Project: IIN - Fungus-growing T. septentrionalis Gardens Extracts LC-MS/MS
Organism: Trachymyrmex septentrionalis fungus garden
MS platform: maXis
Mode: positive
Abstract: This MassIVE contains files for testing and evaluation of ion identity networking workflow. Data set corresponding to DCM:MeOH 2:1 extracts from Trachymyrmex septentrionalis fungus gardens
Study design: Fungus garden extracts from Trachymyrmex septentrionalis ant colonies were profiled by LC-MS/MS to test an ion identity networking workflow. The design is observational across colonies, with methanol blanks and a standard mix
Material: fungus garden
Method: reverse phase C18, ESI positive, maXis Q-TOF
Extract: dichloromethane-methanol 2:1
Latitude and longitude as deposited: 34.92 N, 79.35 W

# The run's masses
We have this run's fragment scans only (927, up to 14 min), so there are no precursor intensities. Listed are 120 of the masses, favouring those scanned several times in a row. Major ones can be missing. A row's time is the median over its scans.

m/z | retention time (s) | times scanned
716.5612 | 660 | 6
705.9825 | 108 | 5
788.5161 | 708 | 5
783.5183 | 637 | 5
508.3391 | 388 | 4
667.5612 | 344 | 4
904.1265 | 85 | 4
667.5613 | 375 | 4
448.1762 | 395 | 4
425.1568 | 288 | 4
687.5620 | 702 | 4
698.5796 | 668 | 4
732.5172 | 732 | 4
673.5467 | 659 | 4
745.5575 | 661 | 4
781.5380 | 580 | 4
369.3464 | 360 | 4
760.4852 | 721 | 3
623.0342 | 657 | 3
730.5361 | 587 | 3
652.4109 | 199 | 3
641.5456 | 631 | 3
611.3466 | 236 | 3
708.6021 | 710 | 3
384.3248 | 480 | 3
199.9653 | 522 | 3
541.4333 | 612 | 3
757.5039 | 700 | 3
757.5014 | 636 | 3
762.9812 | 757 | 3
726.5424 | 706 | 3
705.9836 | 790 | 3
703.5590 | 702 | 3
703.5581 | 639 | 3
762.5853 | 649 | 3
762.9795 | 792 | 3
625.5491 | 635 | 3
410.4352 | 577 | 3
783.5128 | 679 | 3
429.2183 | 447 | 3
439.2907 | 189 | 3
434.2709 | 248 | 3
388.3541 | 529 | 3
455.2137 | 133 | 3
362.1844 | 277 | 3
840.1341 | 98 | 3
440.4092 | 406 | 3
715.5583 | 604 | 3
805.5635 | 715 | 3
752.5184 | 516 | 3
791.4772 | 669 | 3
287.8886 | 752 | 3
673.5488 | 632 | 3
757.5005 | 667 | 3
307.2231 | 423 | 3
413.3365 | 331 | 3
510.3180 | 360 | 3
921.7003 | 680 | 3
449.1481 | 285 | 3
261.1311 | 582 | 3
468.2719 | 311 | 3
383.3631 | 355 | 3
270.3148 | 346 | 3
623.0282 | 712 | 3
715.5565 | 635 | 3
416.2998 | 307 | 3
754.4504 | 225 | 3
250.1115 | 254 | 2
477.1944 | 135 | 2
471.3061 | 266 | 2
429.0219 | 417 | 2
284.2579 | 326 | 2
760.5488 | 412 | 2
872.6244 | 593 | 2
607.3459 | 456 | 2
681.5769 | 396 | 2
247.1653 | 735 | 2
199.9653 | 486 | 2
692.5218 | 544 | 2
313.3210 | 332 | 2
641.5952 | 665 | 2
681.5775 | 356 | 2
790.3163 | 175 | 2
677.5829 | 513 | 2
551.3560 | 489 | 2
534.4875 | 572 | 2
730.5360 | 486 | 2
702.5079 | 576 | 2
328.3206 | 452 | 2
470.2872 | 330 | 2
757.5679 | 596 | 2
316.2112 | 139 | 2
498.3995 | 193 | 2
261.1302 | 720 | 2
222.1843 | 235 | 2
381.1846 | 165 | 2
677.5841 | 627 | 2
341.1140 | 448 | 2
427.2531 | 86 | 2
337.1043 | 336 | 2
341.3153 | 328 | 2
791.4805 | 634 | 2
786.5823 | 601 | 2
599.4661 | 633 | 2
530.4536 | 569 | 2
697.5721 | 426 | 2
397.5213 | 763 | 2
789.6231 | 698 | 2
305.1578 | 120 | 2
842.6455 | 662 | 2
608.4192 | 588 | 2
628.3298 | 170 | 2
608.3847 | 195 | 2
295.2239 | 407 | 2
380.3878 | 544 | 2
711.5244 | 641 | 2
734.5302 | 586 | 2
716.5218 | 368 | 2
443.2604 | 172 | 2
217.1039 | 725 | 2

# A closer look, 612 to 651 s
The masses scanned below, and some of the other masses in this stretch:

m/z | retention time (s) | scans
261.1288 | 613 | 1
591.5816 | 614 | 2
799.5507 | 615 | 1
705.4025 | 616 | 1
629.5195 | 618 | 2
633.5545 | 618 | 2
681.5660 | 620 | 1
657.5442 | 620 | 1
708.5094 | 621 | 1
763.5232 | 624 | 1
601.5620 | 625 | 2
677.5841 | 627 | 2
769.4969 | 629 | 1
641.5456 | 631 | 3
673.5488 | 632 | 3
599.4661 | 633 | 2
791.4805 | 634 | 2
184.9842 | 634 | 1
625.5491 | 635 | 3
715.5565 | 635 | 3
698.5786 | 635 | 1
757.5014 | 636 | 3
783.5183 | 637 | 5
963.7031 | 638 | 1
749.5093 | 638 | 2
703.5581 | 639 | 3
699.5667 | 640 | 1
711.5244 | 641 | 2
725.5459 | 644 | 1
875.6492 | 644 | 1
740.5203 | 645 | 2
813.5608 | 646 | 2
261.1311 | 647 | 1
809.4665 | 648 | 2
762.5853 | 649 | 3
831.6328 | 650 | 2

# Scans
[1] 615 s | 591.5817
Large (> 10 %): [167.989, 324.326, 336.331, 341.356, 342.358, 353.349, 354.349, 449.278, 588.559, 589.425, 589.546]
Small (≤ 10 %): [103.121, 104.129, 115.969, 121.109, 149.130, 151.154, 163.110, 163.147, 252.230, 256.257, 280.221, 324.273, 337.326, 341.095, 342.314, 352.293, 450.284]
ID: Ion formula probably C38H75N2O2+. Estimated probability 0.58.
Annotated peaks:
  353.349 C22H45N2O+
  324.326 C21H42NO+
  252.230 C16H30NO+
  163.147 C12H19+

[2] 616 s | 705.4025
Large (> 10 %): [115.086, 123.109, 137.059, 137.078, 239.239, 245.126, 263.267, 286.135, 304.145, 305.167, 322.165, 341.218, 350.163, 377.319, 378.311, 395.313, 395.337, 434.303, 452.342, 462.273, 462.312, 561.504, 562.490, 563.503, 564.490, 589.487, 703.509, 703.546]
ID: Small ions: 115.086 C5H11N2O+.

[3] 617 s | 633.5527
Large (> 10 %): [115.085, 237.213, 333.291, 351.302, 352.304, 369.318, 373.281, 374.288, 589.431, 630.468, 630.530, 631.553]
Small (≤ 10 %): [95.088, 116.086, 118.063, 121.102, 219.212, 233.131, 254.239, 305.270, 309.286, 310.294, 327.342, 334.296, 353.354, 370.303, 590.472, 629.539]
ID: Small ions: 121.102 C9H13+, 115.085 C5H11N2O+.

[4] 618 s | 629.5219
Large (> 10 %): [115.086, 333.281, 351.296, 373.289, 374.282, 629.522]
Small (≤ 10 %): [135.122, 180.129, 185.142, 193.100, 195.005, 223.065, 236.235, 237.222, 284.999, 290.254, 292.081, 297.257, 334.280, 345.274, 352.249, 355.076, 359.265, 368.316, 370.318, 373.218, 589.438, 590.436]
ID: Ion formula probably C37H70N2NaO4+. This ion alone may not settle the call. Estimated probability 0.59.
Annotated peaks:
  629.522 C37H70N2NaO4+ precursor
  359.265 C20H36N2NaO2+
  352.249 C20H34NO4+
  351.296 C19H40N2NaO2+
  333.281 C22H37O2+
  237.222 C16H29O+
  236.235 C14H31NNa+
  115.086 C5H11N2O+

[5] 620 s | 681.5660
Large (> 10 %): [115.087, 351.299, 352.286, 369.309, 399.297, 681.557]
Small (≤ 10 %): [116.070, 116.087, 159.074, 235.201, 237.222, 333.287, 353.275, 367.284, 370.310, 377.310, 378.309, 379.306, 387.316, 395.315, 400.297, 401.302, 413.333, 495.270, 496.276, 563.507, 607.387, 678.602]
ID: Small ions: 116.070 C5H10NO2+, 115.087 C5H11N2O+.

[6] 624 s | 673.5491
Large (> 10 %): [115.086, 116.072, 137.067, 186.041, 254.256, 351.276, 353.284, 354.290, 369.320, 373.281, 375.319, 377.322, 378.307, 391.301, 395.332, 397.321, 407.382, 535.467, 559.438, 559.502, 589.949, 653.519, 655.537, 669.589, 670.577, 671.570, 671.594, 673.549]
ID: Losses from the precursor: H2O to 655.537. Small ions: 115.086 C5H11N2O+.

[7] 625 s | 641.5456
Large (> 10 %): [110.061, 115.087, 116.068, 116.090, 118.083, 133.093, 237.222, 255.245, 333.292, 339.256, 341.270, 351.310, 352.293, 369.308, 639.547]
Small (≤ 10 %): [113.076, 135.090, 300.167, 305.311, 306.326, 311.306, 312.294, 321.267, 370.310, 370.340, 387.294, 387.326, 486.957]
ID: Ion C37H73N2O6+, likely [M+H]+ of C37H72N2O6; structure open. This scan alone may not settle the call. Estimated probability 0.92.
Annotated peaks:
  369.308 C21H41N2O3+
  341.270 C20H37O4+
  333.292 C21H37N2O+
  311.306 C19H39N2O+
  237.222 C16H29O+
  115.087 C5H11N2O+

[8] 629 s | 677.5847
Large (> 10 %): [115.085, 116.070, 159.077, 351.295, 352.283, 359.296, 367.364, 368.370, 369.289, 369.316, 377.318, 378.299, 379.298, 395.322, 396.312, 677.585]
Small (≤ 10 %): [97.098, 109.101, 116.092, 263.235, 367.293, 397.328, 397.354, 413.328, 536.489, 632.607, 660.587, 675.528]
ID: Small ions: 116.070 C5H10NO2+, 115.085 C5H11N2O+.

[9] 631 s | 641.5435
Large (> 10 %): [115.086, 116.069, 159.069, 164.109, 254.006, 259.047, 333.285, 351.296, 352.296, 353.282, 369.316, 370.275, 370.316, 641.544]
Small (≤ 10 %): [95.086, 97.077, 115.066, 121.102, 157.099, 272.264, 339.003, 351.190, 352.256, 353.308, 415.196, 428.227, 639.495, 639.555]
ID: Ion formula probably C37H73N2O6+. This scan alone may not settle the call.

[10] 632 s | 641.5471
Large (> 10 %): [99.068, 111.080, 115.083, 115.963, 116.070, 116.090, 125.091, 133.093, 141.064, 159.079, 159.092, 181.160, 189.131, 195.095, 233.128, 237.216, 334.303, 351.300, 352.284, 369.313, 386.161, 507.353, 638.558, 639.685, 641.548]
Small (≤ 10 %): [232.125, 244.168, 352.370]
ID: Composition C37H73N2O6+; not identified further. This scan alone may not settle the call.

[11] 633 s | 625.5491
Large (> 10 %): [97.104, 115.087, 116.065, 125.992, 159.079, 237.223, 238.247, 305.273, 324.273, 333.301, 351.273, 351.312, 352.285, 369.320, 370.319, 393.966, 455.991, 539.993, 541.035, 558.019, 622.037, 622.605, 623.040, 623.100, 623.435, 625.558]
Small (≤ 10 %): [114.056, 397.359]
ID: Ion formula probably C37H73N2O5+. Much of the strong signal is not assigned to this ion.

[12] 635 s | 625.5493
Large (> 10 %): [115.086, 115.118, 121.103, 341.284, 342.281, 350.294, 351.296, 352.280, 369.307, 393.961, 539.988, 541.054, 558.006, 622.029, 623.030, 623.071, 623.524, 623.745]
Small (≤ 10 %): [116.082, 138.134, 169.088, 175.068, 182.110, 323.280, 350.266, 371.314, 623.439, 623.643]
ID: Ion formula probably C37H73N2O5+. Much of the strong signal is not assigned to this ion.

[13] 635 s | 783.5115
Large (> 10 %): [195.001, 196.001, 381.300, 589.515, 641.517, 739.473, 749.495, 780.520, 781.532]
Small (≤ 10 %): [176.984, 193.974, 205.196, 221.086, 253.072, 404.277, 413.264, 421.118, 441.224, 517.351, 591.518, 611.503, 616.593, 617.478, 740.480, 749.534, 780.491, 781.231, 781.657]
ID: Ion formula probably C41H77NaO10P+.
Annotated peaks:
  253.072 C12H13O6+
  205.196 C15H25+
  195.001 C3H9NaO6P+

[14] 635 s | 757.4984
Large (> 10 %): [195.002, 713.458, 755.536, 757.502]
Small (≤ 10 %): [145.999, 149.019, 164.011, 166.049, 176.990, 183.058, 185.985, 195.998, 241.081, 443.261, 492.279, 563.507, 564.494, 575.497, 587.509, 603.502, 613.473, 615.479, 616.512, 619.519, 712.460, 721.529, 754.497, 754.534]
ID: Ion formula probably C39H75NaO10P+.
Annotated peaks:
  757.502 C39H75NaO10P+ precursor
  603.502 C38H67O5+
  563.507 C36H67O4+
  195.002 C3H9NaO6P+

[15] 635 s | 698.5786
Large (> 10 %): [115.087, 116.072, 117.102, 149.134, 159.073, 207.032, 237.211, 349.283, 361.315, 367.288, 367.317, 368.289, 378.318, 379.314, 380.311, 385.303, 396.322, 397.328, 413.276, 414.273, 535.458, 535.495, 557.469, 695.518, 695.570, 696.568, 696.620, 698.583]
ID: Small ions: 149.134 C11H17+, 117.102 C5H13N2O+, 116.072 C5H10NO2+, 115.087 C5H11N2O+.

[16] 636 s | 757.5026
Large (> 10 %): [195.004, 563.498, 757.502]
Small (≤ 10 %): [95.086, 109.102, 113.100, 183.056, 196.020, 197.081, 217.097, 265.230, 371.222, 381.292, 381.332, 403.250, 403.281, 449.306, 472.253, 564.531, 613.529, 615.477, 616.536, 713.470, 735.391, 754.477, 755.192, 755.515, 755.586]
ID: Ion formula probably C39H75NaO10P+. Estimated probability 0.60.
Annotated peaks:
  757.502 C39H75NaO10P+ precursor
  109.102 C8H13+

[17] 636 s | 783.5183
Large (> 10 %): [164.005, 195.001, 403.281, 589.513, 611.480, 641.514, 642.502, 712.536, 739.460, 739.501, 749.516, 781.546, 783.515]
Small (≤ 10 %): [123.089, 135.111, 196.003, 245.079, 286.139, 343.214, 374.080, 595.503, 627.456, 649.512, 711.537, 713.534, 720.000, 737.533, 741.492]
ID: Ion C41H77NaO10P+, likely [M+Na]+ of C41H77O10P; structure open. This scan alone may not settle the call. Estimated probability 0.73.
Annotated peaks:
  783.515 C41H77NaO10P+ precursor
  649.512 C36H74O7P+
  195.001 C3H9NaO6P+

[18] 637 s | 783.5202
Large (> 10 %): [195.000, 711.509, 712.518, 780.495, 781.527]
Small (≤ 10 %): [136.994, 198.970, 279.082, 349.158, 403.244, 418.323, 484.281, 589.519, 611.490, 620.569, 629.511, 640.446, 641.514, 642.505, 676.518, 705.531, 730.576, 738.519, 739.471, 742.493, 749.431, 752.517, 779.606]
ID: Ion C41H77NaO10P+, likely [M+Na]+ of C41H77O10P; structure open. This scan alone may not settle the call. Estimated probability 0.72.

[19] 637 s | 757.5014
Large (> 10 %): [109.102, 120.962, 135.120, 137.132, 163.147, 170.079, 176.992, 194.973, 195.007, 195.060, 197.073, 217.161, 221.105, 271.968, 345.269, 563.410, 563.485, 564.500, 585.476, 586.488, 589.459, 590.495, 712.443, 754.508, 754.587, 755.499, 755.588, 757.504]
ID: Ion formula probably C39H75NaO10P+.
Annotated peaks:
  757.504 C39H75NaO10P+ precursor
  563.485 C32H67O7+
  176.992 C3H7NaO5P+
  137.132 C10H17+
  109.102 C8H13+

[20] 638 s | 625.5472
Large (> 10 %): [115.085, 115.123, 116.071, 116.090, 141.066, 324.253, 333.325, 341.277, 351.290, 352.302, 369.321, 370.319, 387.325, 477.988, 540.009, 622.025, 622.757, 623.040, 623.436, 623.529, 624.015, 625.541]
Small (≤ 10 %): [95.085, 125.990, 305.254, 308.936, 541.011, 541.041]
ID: Ion formula probably C37H73N2O5+. This scan alone may not settle the call.

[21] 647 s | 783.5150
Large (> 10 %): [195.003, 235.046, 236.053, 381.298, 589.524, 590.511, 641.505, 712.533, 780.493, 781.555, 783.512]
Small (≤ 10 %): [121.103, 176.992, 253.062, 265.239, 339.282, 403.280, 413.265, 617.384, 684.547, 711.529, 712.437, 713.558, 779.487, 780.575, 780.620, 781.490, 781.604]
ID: Ion C41H77NaO10P+, likely [M+Na]+ of C41H77O10P; structure open. Estimated probability 0.92. Class: Glycerophospholipids.
Annotated peaks:
  783.512 C41H77NaO10P+ precursor
  641.505 C39H71NaO3P+
  617.384 C32H58O9P+
  403.280 C23H40NaO4+
  195.003 C3H9NaO6P+
  176.992 C3H7NaO5P+

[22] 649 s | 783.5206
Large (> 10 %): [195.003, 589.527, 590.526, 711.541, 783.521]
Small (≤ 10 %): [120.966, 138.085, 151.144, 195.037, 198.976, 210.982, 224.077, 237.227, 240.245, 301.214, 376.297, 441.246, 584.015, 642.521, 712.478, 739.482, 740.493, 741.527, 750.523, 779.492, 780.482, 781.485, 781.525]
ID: Ion C41H77NaO10P+, likely [M+Na]+ of C41H77O10P; structure open. Estimated probability 0.84. Class: Glycerophospholipids. This scan alone may not settle the call.
Annotated peaks:
  783.521 C41H77NaO10P+ precursor
  739.482 C39H73NaO9P+ loss of C2H4O
  198.976 C5H5NaO5P+
  195.037 C4H13NaO5P+
  195.003 C3H9NaO6P+

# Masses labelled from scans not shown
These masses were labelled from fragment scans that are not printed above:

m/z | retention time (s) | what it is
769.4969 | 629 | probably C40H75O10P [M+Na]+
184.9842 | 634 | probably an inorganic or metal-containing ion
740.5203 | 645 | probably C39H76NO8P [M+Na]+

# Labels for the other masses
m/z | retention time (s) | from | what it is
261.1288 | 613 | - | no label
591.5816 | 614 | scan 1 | tentatively C38H75N2O2+
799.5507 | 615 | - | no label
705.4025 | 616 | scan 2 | no label
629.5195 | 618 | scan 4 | tentatively C37H70N2NaO4+
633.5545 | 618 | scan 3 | no label
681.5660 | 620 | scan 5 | no label
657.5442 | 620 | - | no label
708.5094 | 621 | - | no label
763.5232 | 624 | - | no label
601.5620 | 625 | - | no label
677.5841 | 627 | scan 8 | no label
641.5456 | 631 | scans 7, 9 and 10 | probably C37H72N2O6 [M+H]+
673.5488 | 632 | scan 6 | no label
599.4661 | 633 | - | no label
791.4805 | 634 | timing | probably [M+2Na-H]+ of the molecule that gives 769.4969 (C40H75O10P)
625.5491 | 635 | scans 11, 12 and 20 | tentatively C37H73N2O5+ (the spectrum may be mixed)
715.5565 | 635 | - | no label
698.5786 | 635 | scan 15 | no label
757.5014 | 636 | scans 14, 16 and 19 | tentatively C39H75NaO10P+
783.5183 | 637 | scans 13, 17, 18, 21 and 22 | probably C41H77O10P [M+Na]+
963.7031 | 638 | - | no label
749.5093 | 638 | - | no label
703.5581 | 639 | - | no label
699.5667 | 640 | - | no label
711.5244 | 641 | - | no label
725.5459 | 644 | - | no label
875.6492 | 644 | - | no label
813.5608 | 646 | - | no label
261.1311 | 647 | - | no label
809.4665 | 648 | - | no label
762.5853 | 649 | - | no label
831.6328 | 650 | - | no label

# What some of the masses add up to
- At 629 s, 2 masses probably come from one molecule, C40H75O10P: 769.4969 [M+Na]+ and 791.4805 [M+2Na-H]+.